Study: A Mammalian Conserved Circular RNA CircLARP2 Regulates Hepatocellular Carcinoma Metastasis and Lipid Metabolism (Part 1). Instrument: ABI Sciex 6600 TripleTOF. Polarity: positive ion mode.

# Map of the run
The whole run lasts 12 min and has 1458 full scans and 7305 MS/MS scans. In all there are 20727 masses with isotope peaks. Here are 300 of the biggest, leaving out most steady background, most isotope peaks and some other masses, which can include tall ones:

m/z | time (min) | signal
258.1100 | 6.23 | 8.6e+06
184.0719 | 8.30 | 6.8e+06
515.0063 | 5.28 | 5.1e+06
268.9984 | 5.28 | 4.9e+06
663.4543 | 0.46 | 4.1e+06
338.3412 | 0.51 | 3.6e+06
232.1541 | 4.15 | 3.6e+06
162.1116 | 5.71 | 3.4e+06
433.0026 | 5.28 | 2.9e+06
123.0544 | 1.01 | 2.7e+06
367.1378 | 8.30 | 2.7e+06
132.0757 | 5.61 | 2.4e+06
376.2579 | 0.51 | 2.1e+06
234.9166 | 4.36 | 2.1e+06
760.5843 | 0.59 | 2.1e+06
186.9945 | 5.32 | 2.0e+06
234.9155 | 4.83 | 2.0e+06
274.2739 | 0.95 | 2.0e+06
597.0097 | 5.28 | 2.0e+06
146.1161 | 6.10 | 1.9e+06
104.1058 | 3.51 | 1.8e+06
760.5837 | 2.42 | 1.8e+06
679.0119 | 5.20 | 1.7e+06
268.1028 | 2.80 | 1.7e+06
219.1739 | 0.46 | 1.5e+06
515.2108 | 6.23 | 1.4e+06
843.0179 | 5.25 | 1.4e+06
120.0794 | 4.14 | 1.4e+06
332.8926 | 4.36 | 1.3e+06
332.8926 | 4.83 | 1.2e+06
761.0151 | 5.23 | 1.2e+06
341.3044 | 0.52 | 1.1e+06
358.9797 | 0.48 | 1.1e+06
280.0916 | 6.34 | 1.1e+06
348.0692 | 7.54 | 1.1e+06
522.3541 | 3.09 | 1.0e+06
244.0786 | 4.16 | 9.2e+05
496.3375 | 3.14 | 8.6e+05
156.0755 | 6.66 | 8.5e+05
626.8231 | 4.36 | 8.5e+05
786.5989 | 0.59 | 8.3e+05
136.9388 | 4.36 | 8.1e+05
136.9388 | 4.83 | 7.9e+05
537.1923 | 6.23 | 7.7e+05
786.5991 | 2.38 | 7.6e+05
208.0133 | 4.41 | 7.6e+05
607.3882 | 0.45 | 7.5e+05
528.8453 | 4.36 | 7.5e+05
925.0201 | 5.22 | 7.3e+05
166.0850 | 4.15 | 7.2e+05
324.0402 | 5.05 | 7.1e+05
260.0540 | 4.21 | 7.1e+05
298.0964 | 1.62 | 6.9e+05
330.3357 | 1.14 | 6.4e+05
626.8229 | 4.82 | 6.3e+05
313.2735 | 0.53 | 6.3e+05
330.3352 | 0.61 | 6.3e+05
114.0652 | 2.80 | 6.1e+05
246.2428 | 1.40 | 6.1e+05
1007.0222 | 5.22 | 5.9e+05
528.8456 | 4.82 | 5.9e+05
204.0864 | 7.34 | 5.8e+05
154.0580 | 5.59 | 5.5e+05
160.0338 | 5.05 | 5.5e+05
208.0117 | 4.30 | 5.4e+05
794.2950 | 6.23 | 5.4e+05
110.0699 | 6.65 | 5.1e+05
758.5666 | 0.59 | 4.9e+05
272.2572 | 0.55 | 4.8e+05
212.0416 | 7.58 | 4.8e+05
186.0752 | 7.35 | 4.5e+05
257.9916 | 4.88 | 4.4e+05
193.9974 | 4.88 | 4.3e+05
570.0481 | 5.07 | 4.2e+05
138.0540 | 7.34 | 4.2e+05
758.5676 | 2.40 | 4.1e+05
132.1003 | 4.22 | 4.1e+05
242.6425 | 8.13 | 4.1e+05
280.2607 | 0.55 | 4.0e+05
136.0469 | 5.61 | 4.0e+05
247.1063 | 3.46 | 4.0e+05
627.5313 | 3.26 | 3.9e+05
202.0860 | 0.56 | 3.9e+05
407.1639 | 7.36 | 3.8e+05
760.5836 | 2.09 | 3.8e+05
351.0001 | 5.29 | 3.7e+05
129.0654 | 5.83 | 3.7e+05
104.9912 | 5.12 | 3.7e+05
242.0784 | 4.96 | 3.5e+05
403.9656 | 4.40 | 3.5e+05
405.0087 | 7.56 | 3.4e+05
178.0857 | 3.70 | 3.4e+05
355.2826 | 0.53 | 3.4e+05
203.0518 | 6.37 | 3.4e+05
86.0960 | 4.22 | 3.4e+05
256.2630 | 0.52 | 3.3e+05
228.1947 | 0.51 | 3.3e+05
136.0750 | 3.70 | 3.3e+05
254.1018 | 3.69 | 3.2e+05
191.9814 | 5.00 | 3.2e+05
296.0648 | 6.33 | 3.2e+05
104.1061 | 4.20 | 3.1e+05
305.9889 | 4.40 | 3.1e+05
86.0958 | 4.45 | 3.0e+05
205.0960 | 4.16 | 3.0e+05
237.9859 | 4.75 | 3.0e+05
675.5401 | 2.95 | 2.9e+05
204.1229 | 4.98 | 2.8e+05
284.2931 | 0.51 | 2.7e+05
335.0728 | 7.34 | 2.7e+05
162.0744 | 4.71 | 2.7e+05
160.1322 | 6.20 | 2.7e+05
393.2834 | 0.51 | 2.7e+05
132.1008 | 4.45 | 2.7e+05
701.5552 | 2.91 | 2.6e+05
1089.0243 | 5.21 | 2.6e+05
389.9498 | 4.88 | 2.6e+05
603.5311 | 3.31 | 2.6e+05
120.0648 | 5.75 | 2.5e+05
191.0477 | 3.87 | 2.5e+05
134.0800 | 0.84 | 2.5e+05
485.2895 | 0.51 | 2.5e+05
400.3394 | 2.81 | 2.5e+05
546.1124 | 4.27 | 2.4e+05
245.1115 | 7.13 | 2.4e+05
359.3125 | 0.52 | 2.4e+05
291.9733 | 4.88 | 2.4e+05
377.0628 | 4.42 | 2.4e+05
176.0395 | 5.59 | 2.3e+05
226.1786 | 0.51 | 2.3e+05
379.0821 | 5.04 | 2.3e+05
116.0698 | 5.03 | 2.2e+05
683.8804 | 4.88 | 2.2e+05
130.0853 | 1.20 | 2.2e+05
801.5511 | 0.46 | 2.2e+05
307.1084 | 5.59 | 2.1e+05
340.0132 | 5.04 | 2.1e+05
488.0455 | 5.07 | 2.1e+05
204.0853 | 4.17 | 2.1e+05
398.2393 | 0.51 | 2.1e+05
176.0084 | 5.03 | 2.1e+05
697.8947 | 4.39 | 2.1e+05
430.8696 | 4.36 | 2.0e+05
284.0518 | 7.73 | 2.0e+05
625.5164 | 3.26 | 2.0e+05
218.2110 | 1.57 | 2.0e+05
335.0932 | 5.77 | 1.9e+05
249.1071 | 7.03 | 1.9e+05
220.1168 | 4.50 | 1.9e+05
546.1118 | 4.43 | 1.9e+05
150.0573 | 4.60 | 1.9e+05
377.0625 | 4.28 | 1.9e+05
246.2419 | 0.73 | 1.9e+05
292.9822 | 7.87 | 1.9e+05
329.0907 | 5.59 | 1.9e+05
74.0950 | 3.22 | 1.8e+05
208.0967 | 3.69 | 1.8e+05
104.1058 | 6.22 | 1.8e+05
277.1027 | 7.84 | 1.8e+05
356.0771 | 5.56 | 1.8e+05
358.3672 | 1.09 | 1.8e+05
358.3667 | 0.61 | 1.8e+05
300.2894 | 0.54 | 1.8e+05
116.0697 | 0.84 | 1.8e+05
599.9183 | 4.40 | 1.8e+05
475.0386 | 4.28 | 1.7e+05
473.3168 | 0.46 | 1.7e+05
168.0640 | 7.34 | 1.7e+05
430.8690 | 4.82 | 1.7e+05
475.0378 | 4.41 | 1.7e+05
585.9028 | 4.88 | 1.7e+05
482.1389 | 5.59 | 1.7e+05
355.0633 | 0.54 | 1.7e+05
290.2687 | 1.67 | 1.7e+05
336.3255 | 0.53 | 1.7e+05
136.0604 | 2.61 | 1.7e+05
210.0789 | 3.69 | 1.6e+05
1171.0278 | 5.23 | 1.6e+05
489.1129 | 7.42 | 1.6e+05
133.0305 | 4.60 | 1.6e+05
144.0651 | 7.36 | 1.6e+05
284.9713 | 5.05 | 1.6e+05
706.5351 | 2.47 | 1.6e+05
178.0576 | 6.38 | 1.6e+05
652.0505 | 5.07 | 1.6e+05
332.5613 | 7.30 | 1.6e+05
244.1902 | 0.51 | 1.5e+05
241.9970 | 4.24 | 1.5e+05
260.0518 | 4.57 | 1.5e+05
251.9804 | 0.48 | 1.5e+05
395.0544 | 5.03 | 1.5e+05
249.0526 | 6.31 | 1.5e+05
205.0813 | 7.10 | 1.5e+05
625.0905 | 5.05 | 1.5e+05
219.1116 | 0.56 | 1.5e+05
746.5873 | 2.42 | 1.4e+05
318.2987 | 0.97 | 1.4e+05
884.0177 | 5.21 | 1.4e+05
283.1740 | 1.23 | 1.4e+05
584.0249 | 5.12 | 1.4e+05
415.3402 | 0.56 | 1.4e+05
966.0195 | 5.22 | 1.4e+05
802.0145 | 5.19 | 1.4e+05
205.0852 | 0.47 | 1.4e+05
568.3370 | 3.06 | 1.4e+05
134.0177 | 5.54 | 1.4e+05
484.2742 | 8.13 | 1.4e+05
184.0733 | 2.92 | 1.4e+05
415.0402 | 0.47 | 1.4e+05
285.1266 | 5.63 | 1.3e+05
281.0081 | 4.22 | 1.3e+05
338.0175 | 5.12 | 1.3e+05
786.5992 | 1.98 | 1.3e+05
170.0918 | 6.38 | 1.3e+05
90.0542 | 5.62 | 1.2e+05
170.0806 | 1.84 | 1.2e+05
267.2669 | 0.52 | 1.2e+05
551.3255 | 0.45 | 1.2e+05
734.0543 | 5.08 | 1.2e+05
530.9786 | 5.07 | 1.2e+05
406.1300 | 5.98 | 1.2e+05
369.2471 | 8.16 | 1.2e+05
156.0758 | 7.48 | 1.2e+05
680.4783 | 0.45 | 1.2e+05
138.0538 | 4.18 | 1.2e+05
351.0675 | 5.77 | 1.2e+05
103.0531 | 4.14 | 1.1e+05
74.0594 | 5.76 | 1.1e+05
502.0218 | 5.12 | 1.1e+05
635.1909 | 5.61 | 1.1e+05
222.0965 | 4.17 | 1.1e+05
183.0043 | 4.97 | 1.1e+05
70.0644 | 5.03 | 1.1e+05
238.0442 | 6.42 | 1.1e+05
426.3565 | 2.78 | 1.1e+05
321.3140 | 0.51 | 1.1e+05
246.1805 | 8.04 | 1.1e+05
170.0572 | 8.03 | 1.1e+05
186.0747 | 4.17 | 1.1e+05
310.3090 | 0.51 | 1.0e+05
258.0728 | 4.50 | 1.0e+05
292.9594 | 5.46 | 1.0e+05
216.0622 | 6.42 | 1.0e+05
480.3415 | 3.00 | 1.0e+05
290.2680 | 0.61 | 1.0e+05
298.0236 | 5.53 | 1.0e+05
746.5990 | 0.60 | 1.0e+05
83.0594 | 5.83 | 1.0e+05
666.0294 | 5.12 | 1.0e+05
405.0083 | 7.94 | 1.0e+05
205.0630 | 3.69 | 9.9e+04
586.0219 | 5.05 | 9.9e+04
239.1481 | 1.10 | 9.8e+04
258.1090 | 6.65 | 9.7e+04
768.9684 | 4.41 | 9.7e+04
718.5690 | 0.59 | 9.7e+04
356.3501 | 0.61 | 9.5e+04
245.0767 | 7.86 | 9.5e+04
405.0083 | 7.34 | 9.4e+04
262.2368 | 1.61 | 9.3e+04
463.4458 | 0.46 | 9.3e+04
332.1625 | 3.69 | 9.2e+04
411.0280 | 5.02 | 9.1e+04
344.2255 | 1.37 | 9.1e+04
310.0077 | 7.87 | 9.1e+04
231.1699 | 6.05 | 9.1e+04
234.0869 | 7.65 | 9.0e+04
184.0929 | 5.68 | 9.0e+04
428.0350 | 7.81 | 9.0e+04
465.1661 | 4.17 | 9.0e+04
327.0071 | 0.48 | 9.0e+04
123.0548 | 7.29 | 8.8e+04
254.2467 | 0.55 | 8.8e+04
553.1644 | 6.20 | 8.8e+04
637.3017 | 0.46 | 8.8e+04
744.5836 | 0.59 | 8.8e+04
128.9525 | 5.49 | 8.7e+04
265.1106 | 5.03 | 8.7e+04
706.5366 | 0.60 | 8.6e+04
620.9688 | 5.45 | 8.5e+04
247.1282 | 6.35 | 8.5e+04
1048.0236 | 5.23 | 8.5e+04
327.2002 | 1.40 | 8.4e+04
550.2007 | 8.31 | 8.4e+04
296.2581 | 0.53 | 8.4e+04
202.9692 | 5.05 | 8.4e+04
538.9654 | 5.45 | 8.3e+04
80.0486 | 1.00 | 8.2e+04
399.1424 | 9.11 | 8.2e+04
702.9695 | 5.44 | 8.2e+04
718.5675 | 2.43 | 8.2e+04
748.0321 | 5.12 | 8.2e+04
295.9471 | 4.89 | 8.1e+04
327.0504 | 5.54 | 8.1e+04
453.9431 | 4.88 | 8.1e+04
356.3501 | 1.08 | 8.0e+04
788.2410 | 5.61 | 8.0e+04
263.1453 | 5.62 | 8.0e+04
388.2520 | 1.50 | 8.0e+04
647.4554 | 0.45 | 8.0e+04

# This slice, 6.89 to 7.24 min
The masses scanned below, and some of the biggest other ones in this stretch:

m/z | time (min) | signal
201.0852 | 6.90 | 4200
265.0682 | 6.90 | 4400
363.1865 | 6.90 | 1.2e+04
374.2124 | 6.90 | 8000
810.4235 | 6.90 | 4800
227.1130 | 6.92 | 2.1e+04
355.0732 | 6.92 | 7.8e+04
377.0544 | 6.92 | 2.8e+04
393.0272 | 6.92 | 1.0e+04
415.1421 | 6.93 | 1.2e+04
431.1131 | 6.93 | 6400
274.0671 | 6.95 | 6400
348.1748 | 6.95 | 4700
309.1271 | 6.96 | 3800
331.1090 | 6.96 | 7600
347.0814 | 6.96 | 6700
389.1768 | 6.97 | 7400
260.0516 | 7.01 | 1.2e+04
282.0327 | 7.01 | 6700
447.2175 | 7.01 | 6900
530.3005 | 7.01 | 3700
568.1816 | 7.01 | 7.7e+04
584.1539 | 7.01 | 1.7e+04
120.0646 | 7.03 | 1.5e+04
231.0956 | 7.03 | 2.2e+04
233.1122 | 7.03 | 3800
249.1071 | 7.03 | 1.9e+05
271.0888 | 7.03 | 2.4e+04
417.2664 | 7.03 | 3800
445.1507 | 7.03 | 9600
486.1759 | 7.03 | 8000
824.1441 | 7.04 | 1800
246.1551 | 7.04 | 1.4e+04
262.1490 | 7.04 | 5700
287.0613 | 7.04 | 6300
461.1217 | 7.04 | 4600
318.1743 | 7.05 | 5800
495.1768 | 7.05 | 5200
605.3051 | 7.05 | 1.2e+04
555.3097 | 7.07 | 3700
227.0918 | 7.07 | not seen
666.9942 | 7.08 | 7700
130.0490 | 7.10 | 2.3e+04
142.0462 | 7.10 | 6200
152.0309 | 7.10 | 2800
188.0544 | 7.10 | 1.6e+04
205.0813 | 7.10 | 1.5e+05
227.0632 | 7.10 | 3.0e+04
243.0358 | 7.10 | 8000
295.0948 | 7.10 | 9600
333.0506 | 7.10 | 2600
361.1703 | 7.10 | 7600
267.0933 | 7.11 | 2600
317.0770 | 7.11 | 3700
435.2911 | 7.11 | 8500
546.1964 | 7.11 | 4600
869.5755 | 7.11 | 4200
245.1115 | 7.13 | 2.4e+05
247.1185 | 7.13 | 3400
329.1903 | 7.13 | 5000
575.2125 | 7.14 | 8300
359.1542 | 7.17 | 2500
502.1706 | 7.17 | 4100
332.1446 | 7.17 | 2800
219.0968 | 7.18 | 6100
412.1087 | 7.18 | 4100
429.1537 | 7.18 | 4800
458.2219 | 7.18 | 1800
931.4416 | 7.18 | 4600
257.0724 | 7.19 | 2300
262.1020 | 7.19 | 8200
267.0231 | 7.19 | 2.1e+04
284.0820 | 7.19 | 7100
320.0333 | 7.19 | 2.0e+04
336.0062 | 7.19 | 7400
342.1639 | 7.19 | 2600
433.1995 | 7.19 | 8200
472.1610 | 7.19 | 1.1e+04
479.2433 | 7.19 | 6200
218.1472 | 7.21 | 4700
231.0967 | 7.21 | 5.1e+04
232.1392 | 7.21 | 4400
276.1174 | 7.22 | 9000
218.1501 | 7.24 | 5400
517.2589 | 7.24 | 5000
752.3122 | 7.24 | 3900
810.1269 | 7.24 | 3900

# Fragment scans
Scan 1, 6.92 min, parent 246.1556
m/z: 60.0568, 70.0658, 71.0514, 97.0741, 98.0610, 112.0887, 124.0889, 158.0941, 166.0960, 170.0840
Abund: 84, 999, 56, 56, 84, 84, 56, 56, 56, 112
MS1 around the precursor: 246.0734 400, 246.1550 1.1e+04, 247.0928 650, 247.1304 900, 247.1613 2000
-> Ion C9H20N5O3+, likely [M+H]+ of C9H19N5O3; structure open. Likely class: Carboxylic acids and derivatives.
Ranked candidates for C9H19N5O3 [M+H]+:
Arginylalanine, CC(NC(=O)C(N)CCCNC(=N)N)C(=O)O, p=0.42
alanylarginine, CC(N)C(=O)NC(CCCN=C(N)N)C(=O)O, p=0.05
not listed, p=0.53
Annotated peaks:
166.0960 = C8H12N3O+
98.0610 = C5H8NO+
70.0658 = C4H8N+

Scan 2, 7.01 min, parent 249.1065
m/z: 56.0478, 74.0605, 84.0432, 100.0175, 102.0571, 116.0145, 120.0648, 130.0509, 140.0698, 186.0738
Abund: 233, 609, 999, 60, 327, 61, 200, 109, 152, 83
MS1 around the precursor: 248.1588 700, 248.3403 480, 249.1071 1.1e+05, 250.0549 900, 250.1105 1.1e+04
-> Likely gamma-glutamylthreonine, CC(O)C(NC(=O)CCC(N)C(=O)O)C(=O)O (C9H16N2O6, [M+H]+). Likely class: Carboxylic acids and derivatives.
Ranked candidates for C9H16N2O6 [M+H]+:
gamma-glutamylthreonine, CC(O)C(NC(=O)CCC(N)C(=O)O)C(=O)O, p=0.76
not listed, p=0.24
Annotated peaks:
140.0698 = C7H10NO2+
130.0509 = C5H8NO3+ from *C(=O)CCC(N)C(=O)O
120.0648 = C4H10NO3+ from *NC(C(=O)O)C(C)O
84.0432 = C4H6NO+
74.0605 = C3H8NO+

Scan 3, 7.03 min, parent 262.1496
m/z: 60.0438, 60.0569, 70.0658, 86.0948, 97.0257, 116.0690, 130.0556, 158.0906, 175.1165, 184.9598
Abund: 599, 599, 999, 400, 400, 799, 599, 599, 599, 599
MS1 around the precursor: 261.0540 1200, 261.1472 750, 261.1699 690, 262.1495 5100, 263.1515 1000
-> Fragments with one fitting formula: 116.0690 C5H10NO2+, 70.0658 C4H8N+, 60.0438 C2H6NO+.

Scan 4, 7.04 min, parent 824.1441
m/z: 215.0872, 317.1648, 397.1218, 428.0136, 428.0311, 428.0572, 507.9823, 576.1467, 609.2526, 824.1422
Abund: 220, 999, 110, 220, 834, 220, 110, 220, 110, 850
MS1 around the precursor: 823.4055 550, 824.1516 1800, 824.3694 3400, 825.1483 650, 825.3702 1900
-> Likely Propionyl-CoA, CCC(=O)SCCNC(=O)CCNC(=O)C(O)C(C)(C)COP(=O)(O)OP(=O)(O)OCC1OC(n2cnc3c(N)ncnc32)C(O)C1OP(=O)(O)O (C24H40N7O17P3S, [M+H]+). Likely class: Fatty Acyls. The spectrum may be mixed.
Ranked candidates for C24H40N7O17P3S [M+H]+:
Propionyl-CoA, CCC(=O)SCCNC(=O)CCNC(=O)C(O)C(C)(C)COP(=O)(O)OP(=O)(O)OCC1OC(n2cnc3c(N)ncnc32)C(O)C1OP(=O)(O)O, p=0.81
CC(=O)CSCCNC(=O)CCNC(=O)C(O)C(C)(C)COP(=O)(O)OP(=O)(O)OCC1OC(n2cnc3c(N)ncnc32)C(O)C1OP(=O)(O)O, p=0.07
not listed, p=0.12

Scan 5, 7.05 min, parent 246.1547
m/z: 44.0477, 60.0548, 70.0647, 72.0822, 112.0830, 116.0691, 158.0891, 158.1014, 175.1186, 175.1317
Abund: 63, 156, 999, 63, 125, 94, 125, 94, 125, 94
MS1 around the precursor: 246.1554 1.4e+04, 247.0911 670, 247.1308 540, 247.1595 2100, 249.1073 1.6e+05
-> Ion C9H20N5O3+, likely [M+H]+ of C9H19N5O3; structure open. Likely class: Carboxylic acids and derivatives.
Ranked candidates for C9H19N5O3 [M+H]+:
Arginylalanine, CC(NC(=O)C(N)CCCNC(=N)N)C(=O)O, p=0.42
alanylarginine, CC(N)C(=O)NC(CCCN=C(N)N)C(=O)O, p=0.05
not listed, p=0.53
Annotated peaks:
175.1186 = C6H15N4O2+ (loss of C3H5NO)
70.0647 = C4H8N+

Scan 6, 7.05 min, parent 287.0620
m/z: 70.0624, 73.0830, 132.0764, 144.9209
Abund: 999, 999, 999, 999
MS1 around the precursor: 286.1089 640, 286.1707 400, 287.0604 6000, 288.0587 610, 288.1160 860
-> Elutes with scan 2, and together they fit one molecule, C9H16N2O6, as [M+H]+ there and [M+K]+ here. That would make the ion C9H16KN2O6+.

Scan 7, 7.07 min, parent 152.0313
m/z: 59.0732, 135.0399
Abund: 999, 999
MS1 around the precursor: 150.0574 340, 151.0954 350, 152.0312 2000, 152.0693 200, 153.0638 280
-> Composition C5H7NNaO3+; not identified further. Another ion of the same compound would help confirm this. Much of the strong signal is not assigned to this ion.

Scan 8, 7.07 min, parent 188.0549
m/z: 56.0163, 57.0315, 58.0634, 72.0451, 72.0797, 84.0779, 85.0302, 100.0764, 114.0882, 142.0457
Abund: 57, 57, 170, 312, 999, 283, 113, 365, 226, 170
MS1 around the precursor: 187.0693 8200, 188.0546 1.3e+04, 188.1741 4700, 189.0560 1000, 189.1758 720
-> Composition C7H10NO5+; not identified further.
Annotated peaks:
100.0764 = C5H10NO+ (loss of C2O4)
72.0797 = C4H10N+
72.0451 = C3H6NO+

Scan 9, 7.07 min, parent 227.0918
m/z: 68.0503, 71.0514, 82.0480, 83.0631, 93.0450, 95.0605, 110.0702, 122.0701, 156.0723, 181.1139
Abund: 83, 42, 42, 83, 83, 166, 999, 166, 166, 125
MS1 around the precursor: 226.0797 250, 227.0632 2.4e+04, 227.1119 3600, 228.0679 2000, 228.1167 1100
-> Fragments with one fitting formula: 95.0605 C5H7N2+, 68.0503 C4H6N+. Formula candidates: C12H11N4O+, score 0.37.

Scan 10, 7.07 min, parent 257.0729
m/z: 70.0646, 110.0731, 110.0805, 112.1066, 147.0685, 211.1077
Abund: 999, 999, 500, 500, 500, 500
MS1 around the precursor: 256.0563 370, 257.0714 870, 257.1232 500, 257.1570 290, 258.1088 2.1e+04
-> Ion C8H14N2NaO6+, likely [M+Na]+ of C8H14N2O6; structure open. Likely class: Carboxylic acids and derivatives. Another ion of the same compound would help confirm this. The spectrum may be mixed.
Annotated peaks:
70.0646 = C4H8N+

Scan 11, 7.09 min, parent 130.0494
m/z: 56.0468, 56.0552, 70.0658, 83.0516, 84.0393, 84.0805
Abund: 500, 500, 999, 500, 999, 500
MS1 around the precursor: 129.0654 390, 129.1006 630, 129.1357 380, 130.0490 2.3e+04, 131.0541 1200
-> Ion C5H8NO3+, likely [M+H]+ of C5H7NO3; structure open. Much of the strong signal is not assigned to this ion.

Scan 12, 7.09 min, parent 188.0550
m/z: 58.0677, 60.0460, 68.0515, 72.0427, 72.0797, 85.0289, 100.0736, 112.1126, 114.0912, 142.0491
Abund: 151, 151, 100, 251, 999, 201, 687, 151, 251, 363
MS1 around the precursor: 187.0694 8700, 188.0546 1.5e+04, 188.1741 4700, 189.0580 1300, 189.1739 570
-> Composition C7H10NO5+; not identified further.

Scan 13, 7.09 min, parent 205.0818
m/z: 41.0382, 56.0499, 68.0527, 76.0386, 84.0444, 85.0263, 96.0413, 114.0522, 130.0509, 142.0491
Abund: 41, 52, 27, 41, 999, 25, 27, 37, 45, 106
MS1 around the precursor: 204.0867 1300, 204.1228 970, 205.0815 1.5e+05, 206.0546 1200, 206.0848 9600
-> [M+H]+ of Glutamylglycine (C7H12N2O5); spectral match. O=C(CCC(N)C(=O)O)NCC(=O)O. (Organic acids and derivatives > Carboxylic acids and derivatives).
Annotated peaks:
142.0491 = C6H8NO3+ (loss of CH5NO2)
130.0509 = C5H8NO3+ (loss of C2H5NO2)
84.0444 = C4H6NO+
76.0386 = C2H6NO2+
56.0499 = C3H6N+
41.0382 = C3H5+

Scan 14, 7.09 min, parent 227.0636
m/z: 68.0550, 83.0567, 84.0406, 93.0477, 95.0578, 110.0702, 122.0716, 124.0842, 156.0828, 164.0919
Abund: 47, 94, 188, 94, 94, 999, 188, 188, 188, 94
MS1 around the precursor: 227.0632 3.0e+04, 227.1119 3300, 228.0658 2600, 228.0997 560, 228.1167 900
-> Appears at about the same time as scan 13, and together they fit one molecule, C7H12N2O5, as [M+H]+ there and [M+Na]+ here. Likely Glutamylglycine, NC(CCC(=O)NCC(=O)O)C(=O)O (C7H12N2O5, [M+Na]+). Likely class: Carboxylic acids and derivatives. Another ion of the same compound would help confirm this.
Annotated peaks:
95.0578 = C3H8N2Na+
84.0406 = C2H7NNaO+
83.0567 = C2H8N2Na+

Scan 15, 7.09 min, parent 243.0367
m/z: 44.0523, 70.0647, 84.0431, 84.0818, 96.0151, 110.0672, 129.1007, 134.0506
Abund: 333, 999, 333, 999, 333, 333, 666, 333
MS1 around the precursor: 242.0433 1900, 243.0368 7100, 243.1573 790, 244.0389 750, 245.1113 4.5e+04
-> Elutes with scan 13, and together they fit one molecule, C7H12N2O5, as [M+H]+ there and [M+K]+ here. Likely Glutamylglycine, NC(CCC(=O)NCC(=O)O)C(=O)O (C7H12N2O5, [M+K]+). Likely class: Carboxylic acids and derivatives. Another ion of the same compound would help confirm this.
Annotated peaks:
84.0818 = C5H10N+
84.0431 = C4H6NO+
70.0647 = C4H8N+

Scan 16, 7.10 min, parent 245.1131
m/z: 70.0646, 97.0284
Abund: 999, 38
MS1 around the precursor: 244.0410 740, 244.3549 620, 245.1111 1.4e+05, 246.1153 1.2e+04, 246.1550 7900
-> Tentatively Prolylglutamic acid, O=C(O)CCC(NC(=O)C1CCCN1)C(=O)O or a related isomer (C10H16N2O5, [M+H]+). Likely class: Carboxylic acids and derivatives.
Annotated peaks:
70.0646 = C4H8N+

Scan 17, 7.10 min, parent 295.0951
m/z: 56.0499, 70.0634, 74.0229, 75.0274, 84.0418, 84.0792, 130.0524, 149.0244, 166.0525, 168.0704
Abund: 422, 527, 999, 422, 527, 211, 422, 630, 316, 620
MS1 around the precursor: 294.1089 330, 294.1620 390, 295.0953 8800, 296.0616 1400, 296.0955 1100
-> Best ion formula, uncertain: C10H19N2O6S+. Likely class: Carboxylic acids and derivatives.
Annotated peaks:
166.0525 = C5H12NO3S+
149.0244 = C8H5O3+
84.0792 = C5H10N+
74.0229 = C2H4NO2+
56.0499 = C3H6N+

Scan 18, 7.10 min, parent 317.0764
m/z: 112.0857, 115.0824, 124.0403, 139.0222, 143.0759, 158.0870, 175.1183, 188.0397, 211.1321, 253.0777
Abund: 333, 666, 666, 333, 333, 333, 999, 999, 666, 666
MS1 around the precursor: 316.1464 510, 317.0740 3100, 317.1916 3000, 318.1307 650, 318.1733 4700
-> Comes out with scan 17, and together they fit one molecule, C10H18N2O6S, as [M+H]+ there and [M+Na]+ here. So this ion is probably C10H18N2NaO6S+.
Annotated peaks:
253.0777 = C9H14N2NaO5+ (loss of CH4OS)
124.0403 = C6H6NO2+

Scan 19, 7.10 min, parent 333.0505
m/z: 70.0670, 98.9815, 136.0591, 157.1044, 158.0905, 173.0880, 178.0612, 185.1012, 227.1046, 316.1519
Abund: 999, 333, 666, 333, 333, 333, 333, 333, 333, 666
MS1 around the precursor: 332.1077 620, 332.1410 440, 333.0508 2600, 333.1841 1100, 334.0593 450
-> Comes out with scan 17, and the two masses fit one molecule, C10H18N2O6S, as [M+H]+ there and [M+K]+ here. The ion is then C10H18KN2O6S+.

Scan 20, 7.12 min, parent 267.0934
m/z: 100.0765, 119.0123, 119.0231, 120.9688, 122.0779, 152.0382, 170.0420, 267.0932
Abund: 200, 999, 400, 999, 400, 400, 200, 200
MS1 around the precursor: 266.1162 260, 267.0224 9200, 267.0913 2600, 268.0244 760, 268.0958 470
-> Elutes with scan 16, and the two masses fit one molecule, C10H16N2O5, as [M+H]+ there and [M+Na]+ here. Tentatively Prolylglutamic acid, O=C(O)CCC(NC(=O)C1CCCN1)C(=O)O or a related isomer (C10H16N2O5, [M+Na]+). Another ion of the same compound would help confirm this. The spectrum may be mixed.
Annotated peaks:
267.0932 = C10H16N2NaO5+ (precursor)
170.0420 = C5H9NNaO4+ (loss of C5H7NO)
100.0765 = C5H10NO+

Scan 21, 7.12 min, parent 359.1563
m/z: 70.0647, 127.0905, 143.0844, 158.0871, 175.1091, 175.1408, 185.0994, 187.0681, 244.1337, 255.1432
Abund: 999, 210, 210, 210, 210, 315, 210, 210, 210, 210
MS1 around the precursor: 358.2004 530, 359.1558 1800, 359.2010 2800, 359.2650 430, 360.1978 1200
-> Best ion formula, uncertain: C14H23N4O7+. The call may need more than this one scan. The spectrum may be mixed.

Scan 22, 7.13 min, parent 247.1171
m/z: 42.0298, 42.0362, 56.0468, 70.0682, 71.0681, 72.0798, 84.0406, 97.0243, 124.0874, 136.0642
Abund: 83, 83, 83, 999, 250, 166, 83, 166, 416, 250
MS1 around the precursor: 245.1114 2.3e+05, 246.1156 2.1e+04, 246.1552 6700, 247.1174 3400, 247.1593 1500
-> Fragments with one fitting formula: 72.0798 C4H10N+. The spectrum may be mixed.

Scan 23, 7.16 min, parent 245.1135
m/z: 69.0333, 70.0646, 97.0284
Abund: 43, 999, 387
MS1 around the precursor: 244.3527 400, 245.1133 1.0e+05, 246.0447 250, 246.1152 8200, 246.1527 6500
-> Tentatively Prolylglutamic acid, O=C(O)CCC(NC(=O)C1CCCN1)C(=O)O or a related isomer (C10H16N2O5, [M+H]+). Likely class: Carboxylic acids and derivatives.
Annotated peaks:
97.0284 = C5H5O2+
70.0646 = C4H8N+
69.0333 = C4H5O+

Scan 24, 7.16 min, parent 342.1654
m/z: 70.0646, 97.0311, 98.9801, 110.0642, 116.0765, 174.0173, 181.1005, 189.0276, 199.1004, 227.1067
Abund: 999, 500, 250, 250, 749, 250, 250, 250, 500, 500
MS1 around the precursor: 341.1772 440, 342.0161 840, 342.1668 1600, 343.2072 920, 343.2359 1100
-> Best ion formula, uncertain: C15H24N3O6+. This scan alone may not settle the call. The spectrum may be mixed.
Ranked candidates for C15H23N3O6 [M+H]+:
Pro-Glu-Pro, O=C(O)CCC(NC(=O)C1CCCN1)C(=O)N1CCCC1C(=O)O, p=0.11
Pro-Pro-Glu, O=C(O)CCC(NC(=O)C1CCCN1C(=O)C1CCCN1)C(=O)O, p=0.04
not listed, p=0.85
Annotated peaks:
181.1005 = C14H13+
70.0646 = C4H8N+

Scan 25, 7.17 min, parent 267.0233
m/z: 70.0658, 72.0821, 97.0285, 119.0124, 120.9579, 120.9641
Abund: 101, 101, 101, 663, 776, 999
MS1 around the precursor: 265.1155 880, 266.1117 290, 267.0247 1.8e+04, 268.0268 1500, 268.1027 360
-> Precursor loses C6H10O4 to 120.9641.

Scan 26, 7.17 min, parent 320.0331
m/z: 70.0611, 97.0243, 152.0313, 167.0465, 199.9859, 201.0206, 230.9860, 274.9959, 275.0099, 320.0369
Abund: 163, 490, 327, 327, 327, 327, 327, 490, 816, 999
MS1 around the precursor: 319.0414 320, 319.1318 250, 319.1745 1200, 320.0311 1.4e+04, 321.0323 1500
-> Composition C8H15N3NaO5S2+; not identified further. Likely class: Carboxylic acids and derivatives. Another ion of the same compound would help confirm this.
Annotated peaks:
320.0369 = C8H15N3NaO5S2+ (precursor)
230.9860 = C5H8N2NaO3S2+ (loss of C3H7NO2)

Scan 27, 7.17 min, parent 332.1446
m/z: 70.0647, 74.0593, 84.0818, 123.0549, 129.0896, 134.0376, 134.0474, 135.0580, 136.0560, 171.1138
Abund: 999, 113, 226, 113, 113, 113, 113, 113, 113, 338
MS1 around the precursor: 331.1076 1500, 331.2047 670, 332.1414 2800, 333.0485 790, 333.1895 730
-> Fragments with one fitting formula: 84.0818 C5H10N+, 74.0593 C3H8NO+, 70.0647 C4H8N+. Formula candidates: C17H22N3O2S+, score 0.13.

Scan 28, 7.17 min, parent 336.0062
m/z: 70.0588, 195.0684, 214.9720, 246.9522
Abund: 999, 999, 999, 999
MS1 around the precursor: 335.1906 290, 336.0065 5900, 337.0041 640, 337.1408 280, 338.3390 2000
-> Best ion formula, uncertain: C8H15KN3O5S2+. Another ion of the same compound would help confirm this.
Annotated peaks:
214.9720 = C5H8KN2OS2+
195.0684 = C7H15O4S+

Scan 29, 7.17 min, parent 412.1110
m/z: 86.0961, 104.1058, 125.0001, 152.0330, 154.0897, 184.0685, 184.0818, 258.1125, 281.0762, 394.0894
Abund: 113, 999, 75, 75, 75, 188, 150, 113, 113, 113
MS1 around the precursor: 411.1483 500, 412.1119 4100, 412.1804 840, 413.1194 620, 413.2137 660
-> Fragments with one fitting formula: 104.1058 C5H14NO+, 86.0961 C5H12N+.

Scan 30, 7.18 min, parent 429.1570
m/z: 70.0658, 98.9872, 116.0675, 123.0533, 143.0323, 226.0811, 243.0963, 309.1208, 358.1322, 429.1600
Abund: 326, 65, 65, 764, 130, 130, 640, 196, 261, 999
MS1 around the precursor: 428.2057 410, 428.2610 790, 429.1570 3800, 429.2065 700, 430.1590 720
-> Fragments with one fitting formula: 70.0658 C4H8N+. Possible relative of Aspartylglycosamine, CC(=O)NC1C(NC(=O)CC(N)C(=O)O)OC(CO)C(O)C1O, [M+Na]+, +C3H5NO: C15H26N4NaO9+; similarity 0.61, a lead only.

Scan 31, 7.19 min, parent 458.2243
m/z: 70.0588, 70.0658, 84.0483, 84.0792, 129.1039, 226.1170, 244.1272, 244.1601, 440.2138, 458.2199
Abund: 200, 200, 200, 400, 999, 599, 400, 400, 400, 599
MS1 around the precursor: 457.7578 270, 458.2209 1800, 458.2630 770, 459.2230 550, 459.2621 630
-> Precursor loses H2O to 440.2138. Fragments with one fitting formula: 84.0792 C5H10N+, 70.0658 C4H8N+.

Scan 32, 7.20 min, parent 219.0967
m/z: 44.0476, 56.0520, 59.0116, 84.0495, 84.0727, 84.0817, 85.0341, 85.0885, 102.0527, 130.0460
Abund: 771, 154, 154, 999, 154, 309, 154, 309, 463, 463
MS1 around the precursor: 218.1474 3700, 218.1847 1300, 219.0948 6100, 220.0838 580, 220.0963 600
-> Fragments with one fitting formula: 84.0817 C5H10N+, 59.0116 C2H3O2+.

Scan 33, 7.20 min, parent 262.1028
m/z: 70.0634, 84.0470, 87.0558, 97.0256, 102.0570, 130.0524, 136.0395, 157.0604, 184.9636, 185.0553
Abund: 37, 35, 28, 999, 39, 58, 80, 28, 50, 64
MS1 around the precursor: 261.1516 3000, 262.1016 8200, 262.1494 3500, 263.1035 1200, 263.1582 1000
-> Ion C9H16N3O6+, likely [M+H]+ of C9H15N3O6; structure open. Likely class: Carboxylic acids and derivatives. This scan alone may not settle the call.
Ranked candidates for C9H15N3O6 [M+H]+:
NC(CCC(=O)NCC(=O)NCC(=O)O)C(=O)O, p=0.17
not listed, p=0.83
Annotated peaks:
185.0553 = C7H9N2O4+ (loss of C2H7NO2)
136.0395 = C7H6NO2+

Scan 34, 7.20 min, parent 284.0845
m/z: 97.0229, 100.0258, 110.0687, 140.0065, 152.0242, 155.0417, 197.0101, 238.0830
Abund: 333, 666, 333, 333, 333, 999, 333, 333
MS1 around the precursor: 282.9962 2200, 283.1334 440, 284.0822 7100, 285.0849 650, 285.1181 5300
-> Comes out with scan 33, and the two masses fit one molecule, C9H15N3O6, as [M+H]+ there and [M+Na]+ here. So this ion is probably C9H15N3NaO6+.
Annotated peaks:
155.0417 = C4H8N2NaO3+
110.0687 = C3H9N3Na+

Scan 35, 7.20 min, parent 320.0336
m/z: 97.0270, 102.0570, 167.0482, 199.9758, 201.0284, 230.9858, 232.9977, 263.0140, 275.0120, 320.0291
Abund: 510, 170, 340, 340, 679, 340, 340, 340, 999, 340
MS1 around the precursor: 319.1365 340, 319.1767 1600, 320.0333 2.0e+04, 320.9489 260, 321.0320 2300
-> Likely Cystinylglycine, NC(CSSCC(N)C(=O)NCC(=O)O)C(=O)O or a close isomer (C8H15N3O5S2, [M+Na]+). Likely class: Carboxylic acids and derivatives. Another ion of the same compound would help confirm this.
Annotated peaks:
275.0120 = C7H12N2NaO4S2+ (loss of CH3NO)
230.9858 = C5H8N2NaO3S2+ (loss of C3H7NO2)
167.0482 = C4H11N2O3S+

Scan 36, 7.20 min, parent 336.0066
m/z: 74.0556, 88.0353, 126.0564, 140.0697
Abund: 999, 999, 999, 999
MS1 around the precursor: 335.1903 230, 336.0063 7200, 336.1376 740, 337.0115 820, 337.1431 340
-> Comes out with scan 35, and the two masses fit one molecule, C8H15N3O5S2, as [M+Na]+ there and [M+K]+ here. That would make the ion C8H15KN3O5S2+.
Annotated peaks:
140.0697 = C7H10NO2+

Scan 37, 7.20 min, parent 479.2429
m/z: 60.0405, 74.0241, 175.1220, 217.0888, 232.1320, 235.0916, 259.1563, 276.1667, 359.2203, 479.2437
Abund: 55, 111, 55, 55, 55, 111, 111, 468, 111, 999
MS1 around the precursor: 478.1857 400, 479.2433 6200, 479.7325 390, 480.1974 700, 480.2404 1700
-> Precursor loses C8H13NO5 to 276.1667. Fragments with one fitting formula: 74.0241 C2H4NO2+.

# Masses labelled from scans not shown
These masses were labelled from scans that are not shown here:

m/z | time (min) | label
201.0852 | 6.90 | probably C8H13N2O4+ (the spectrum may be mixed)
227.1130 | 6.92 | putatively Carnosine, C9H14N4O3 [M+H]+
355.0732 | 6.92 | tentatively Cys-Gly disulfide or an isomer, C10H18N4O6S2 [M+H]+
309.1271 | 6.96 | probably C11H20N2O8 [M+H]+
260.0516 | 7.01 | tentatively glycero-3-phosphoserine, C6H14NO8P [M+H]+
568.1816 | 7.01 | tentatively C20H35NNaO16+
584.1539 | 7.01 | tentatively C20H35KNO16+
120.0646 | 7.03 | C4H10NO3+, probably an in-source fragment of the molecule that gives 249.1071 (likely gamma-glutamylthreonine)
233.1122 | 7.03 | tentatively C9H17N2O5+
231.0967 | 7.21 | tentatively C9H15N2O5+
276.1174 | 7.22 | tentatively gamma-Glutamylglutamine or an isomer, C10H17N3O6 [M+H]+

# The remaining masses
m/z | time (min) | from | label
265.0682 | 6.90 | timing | probably [M+K]+ of the molecule that gives 227.1130 (putatively Carnosine)
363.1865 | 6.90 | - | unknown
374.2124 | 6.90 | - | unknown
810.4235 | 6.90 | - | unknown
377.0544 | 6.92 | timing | probably [M+Na]+ of the molecule that gives 355.0732 (tentatively Cys-Gly disulfide or an isomer)
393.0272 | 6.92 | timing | probably [M+K]+ of the molecule that gives 355.0732 (tentatively Cys-Gly disulfide or an isomer)
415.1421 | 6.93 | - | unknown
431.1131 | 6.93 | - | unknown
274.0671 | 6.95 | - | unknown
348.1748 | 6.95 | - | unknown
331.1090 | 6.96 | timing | probably [M+Na]+ of the molecule that gives 309.1271 (C11H20N2O8)
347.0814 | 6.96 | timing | probably [M+K]+ of the molecule that gives 309.1271 (C11H20N2O8)
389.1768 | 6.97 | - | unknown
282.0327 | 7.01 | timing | probably [M+Na]+ of the molecule that gives 260.0516 (tentatively glycero-3-phosphoserine)
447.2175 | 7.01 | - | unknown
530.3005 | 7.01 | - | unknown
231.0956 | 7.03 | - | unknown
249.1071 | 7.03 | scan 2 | likely gamma-glutamylthreonine, C9H16N2O6 [M+H]+
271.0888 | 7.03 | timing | probably [M+Na]+ of the molecule that gives 249.1071 (likely gamma-glutamylthreonine)
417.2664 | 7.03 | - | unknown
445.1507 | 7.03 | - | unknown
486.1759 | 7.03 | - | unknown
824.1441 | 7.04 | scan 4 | likely Propionyl-CoA, C24H40N7O17P3S [M+H]+ (the spectrum may be mixed)
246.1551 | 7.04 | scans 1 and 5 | probably C9H19N5O3 [M+H]+
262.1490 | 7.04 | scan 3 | unknown
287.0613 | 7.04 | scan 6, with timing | probably [M+K]+ of the molecule that gives 249.1071 (likely gamma-glutamylthreonine)
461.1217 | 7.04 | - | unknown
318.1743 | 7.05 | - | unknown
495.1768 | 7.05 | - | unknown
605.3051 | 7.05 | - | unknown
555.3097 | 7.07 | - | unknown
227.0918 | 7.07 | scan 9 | unknown
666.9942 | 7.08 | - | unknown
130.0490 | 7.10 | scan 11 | probably C5H7NO3 [M+H]+ (the spectrum may be mixed)
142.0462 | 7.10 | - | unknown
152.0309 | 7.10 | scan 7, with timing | probably [M+Na]+ of the molecule that gives 130.0490 (C5H7NO3)
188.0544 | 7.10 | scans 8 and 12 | C7H10NO5+
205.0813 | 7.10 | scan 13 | putatively Glutamylglycine, C7H12N2O5 [M+H]+
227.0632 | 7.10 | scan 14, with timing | probably [M+Na]+ of the molecule that gives 205.0813 (putatively Glutamylglycine)
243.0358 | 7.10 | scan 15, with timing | probably [M+K]+ of the molecule that gives 205.0813 (putatively Glutamylglycine)
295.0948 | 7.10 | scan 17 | tentatively C10H19N2O6S+, which with 317.0770 and 333.0506 fits [M+H]+ of C10H18N2O6S
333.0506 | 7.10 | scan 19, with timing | probably [M+K]+ of the molecule that gives 295.0948 (tentatively C10H18N2O6S)
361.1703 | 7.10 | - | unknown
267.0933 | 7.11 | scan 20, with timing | probably [M+Na]+ of the molecule that gives 245.1115 (tentatively Prolylglutamic acid or an isomer)
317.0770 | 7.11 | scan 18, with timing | probably [M+Na]+ of the molecule that gives 295.0948 (tentatively C10H18N2O6S)
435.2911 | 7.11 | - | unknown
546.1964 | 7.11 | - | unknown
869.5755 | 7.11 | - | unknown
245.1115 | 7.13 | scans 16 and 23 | tentatively Prolylglutamic acid or an isomer, C10H16N2O5 [M+H]+
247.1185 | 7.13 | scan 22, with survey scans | probably an isotope peak of 245.1115
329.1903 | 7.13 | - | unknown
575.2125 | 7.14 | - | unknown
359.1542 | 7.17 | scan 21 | tentatively C14H23N4O7+ (the spectrum may be mixed)
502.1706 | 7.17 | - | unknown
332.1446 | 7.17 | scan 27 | unknown
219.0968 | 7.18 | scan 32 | unknown
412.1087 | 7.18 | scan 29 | unknown
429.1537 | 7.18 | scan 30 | unknown
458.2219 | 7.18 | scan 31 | unknown
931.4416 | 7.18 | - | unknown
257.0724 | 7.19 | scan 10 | probably C8H14N2O6 [M+Na]+ (the spectrum may be mixed)
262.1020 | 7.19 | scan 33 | probably C9H15N3O6 [M+H]+
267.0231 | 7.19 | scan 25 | unknown
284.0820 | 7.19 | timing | probably [M+Na]+ of the molecule that gives 262.1020 (C9H15N3O6)
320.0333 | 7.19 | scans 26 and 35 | likely Cystinylglycine or an isomer, C8H15N3O5S2 [M+Na]+
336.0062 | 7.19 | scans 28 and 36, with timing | probably [M+K]+ of the molecule that gives 320.0333 (likely Cystinylglycine or an isomer)
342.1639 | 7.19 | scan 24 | tentatively C15H24N3O6+ (the spectrum may be mixed)
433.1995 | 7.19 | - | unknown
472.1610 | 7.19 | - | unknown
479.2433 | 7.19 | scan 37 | unknown
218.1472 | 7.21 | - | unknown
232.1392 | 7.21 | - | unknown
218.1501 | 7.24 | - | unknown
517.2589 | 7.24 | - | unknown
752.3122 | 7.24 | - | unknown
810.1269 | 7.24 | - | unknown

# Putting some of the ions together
- At 6.92 min, 2 masses probably come from one molecule, putatively Carnosine (C9H14N4O3): 227.1130 [M+H]+ and 265.0682 [M+K]+.
- At 6.92 min, 3 masses probably come from one molecule, tentatively Cys-Gly disulfide or an isomer (C10H18N4O6S2): 355.0732 [M+H]+, 377.0544 [M+Na]+ and 393.0272 [M+K]+.
- At 6.96 min, 3 masses probably come from one molecule, C11H20N2O8: 309.1271 [M+H]+, 331.1090 [M+Na]+ and 347.0814 [M+K]+.
- At 7.01 min, 2 masses probably come from one molecule, tentatively glycero-3-phosphoserine (C6H14NO8P): 260.0516 [M+H]+ and 282.0327 [M+Na]+.
- At 7.03 min, 4 masses probably come from one molecule, likely gamma-glutamylthreonine (C9H16N2O6): 249.1071 [M+H]+, 271.0888 [M+Na]+, 287.0613 [M+K]+ and 120.0646 fragment.
- At 7.10 min, 3 masses probably come from one molecule, putatively Glutamylglycine (C7H12N2O5): 205.0813 [M+H]+, 227.0632 [M+Na]+ and 243.0358 [M+K]+.
- At 7.10 min, 2 masses probably come from one molecule, C5H7NO3: 130.0490 [M+H]+ and 152.0309 [M+Na]+.
- At 7.10 min, 3 masses probably come from one molecule, C10H18N2O6S: 295.0948 [M+H]+, 317.0770 [M+Na]+ and 333.0506 [M+K]+.
- At 7.13 min, 2 masses probably come from one molecule, tentatively Prolylglutamic acid or an isomer (C10H16N2O5): 245.1115 [M+H]+ and 267.0933 [M+Na]+.
- At 7.19 min, 2 masses probably come from one molecule, likely Cystinylglycine or an isomer (C8H15N3O5S2): 320.0333 [M+Na]+ and 336.0062 [M+K]+.
- At 7.19 min, 2 masses probably come from one molecule, C9H15N3O6: 262.1020 [M+H]+ and 284.0820 [M+Na]+.